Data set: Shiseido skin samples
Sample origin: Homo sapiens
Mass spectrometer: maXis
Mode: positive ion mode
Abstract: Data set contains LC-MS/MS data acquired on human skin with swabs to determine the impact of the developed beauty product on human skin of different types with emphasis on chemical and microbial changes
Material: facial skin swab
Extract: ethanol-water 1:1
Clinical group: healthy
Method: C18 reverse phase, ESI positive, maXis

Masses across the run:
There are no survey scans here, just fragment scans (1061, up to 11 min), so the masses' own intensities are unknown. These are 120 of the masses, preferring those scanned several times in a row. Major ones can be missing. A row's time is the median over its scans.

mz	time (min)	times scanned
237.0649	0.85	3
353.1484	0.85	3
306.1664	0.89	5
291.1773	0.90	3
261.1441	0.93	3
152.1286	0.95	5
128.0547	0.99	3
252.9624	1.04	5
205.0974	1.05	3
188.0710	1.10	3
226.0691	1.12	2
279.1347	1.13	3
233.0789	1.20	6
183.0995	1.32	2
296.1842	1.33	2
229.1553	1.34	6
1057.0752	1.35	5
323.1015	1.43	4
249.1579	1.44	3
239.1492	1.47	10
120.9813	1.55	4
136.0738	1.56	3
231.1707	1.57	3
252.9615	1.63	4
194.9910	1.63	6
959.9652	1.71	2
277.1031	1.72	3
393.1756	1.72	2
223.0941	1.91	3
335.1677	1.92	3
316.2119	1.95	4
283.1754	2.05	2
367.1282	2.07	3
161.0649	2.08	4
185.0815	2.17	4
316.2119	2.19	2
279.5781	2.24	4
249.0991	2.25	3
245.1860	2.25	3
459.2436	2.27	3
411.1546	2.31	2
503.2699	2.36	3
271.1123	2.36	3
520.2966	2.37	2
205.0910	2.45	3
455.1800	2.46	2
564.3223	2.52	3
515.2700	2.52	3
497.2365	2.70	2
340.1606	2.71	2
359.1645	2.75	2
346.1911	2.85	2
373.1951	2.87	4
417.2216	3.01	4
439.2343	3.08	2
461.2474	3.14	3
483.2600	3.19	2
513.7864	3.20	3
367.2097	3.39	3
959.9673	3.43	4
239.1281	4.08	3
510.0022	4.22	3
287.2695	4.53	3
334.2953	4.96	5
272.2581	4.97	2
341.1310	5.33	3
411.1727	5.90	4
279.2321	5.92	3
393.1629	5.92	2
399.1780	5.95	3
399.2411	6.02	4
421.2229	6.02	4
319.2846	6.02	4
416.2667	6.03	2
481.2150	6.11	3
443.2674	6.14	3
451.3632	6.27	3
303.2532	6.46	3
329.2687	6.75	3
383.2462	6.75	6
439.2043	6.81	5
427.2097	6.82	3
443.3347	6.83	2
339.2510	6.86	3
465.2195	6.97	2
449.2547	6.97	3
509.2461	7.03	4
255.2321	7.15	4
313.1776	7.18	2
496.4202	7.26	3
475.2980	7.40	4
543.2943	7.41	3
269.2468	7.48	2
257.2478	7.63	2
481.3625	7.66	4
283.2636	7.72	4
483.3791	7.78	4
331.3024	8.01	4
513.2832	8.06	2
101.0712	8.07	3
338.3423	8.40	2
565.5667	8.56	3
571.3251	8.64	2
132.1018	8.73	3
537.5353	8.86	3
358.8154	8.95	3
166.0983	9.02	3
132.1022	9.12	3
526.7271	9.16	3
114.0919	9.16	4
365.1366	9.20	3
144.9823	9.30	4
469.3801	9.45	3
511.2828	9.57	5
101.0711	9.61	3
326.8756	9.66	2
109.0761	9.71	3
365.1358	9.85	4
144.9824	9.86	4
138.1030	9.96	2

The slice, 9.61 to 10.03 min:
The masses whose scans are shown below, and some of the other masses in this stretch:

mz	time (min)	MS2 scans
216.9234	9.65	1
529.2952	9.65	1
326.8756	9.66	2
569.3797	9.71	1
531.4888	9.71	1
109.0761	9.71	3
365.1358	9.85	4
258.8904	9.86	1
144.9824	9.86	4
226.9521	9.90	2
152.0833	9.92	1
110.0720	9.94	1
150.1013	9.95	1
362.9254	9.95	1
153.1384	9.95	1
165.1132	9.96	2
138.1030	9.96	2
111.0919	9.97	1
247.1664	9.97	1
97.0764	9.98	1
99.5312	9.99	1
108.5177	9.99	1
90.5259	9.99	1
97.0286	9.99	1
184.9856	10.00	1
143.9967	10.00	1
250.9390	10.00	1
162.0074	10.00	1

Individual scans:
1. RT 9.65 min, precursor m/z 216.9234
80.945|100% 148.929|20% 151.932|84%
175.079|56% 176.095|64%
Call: Reads as inorganic or metal-containing ion. This scan alone may not settle the call. (p = 0.77)

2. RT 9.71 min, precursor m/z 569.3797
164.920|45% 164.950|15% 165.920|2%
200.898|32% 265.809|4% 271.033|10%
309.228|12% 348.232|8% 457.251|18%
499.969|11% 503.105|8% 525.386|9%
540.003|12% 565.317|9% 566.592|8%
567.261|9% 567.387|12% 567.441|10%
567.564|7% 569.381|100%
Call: Ion formula C33H54NaO6+; adduct and structure open. Another ion of the same compound would help confirm this.

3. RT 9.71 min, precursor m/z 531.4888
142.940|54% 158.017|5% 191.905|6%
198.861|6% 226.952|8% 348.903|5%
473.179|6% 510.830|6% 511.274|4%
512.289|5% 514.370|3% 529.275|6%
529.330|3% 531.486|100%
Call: Ion formula C32H64N2NaO2+; adduct and structure open. Another ion of the same compound would help confirm this.

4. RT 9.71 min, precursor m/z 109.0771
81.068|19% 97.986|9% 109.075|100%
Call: Best ion formula, uncertain: C6H9N2+. Possibly formed in the source.

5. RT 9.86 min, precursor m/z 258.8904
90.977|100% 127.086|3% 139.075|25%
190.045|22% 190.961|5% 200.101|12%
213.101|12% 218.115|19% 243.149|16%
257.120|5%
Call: Probably not a sample metabolite as such: salt cluster ion, CH5O4Cl2Na3K+. This scan alone may not settle the call. (p = 0.94)

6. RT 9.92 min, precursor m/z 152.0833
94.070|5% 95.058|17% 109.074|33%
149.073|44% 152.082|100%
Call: Best ion formula, uncertain: C7H10N3O+. This scan alone may not settle the call.

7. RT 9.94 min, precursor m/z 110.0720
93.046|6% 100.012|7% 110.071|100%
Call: Best ion formula, uncertain: C5H8N3+.

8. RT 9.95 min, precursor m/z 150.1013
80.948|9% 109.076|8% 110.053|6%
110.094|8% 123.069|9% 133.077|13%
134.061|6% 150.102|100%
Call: Ion formula C8H12N3+; adduct and structure open. This scan alone may not settle the call.

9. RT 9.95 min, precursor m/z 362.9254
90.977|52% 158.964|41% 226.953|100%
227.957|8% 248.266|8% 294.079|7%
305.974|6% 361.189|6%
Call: Reads as salt cluster ion. (p = 0.80)

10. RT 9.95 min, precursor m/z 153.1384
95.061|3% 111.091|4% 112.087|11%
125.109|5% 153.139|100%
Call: Ion formula C9H17N2+; adduct and structure open. (p = 1.00).
Assigned peaks:
  95.061 C5H7N2+
  111.091 C6H11N2+
  125.109 C7H13N2+
  153.139 C9H17N2+ (precursor)

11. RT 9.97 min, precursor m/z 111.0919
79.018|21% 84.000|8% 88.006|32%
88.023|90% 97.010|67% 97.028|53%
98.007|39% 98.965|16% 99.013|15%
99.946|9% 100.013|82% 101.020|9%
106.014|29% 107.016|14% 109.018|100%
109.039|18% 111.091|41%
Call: Best ion formula, uncertain: C6H11N2+. Much of the strong signal is not assigned to this ion.

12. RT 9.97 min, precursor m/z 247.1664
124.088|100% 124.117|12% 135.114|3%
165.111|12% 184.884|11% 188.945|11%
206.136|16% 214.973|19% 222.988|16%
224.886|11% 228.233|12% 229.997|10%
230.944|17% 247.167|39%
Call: Best ion formula, uncertain: C12H19N6+. This scan alone may not settle the call.

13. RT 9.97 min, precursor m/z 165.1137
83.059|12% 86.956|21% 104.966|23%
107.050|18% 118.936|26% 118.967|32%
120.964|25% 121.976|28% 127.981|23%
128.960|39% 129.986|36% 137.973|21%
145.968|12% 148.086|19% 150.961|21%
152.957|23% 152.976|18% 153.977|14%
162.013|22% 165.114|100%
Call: Best ion formula, uncertain: C8H13N4+. This scan alone may not settle the call. Much of the strong signal is not assigned to this ion.

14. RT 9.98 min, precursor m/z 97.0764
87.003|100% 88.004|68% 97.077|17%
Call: Best ion formula, uncertain: C5H9N2+.

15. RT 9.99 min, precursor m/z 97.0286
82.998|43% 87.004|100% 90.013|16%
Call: Best ion formula, uncertain: C5H5O2+.

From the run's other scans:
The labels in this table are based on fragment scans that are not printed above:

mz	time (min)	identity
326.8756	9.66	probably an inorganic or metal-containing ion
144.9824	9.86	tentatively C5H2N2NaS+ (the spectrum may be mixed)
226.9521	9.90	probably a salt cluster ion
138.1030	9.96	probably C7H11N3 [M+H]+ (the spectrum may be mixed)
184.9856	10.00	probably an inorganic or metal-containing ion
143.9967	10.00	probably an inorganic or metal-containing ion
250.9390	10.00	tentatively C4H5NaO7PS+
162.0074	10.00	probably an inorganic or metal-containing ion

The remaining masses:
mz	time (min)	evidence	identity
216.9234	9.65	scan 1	probably an inorganic or metal-containing ion
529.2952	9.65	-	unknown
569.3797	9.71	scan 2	probably C33H54NaO6+
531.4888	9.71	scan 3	probably C32H64N2NaO2+
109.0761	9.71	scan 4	tentatively C6H9N2+
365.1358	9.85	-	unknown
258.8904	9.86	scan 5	probably a salt cluster ion
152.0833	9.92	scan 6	tentatively C7H10N3O+
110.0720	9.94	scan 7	tentatively C5H8N3+
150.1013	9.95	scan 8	probably C8H12N3+
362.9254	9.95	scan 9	probably a salt cluster ion
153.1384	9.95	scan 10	C9H17N2+
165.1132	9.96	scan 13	tentatively C8H13N4+ (the spectrum may be mixed)
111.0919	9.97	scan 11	tentatively C6H11N2+ (the spectrum may be mixed)
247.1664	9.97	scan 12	tentatively C12H19N6+
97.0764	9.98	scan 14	tentatively C5H9N2+
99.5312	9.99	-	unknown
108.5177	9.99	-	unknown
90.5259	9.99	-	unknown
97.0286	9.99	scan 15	tentatively C5H5O2+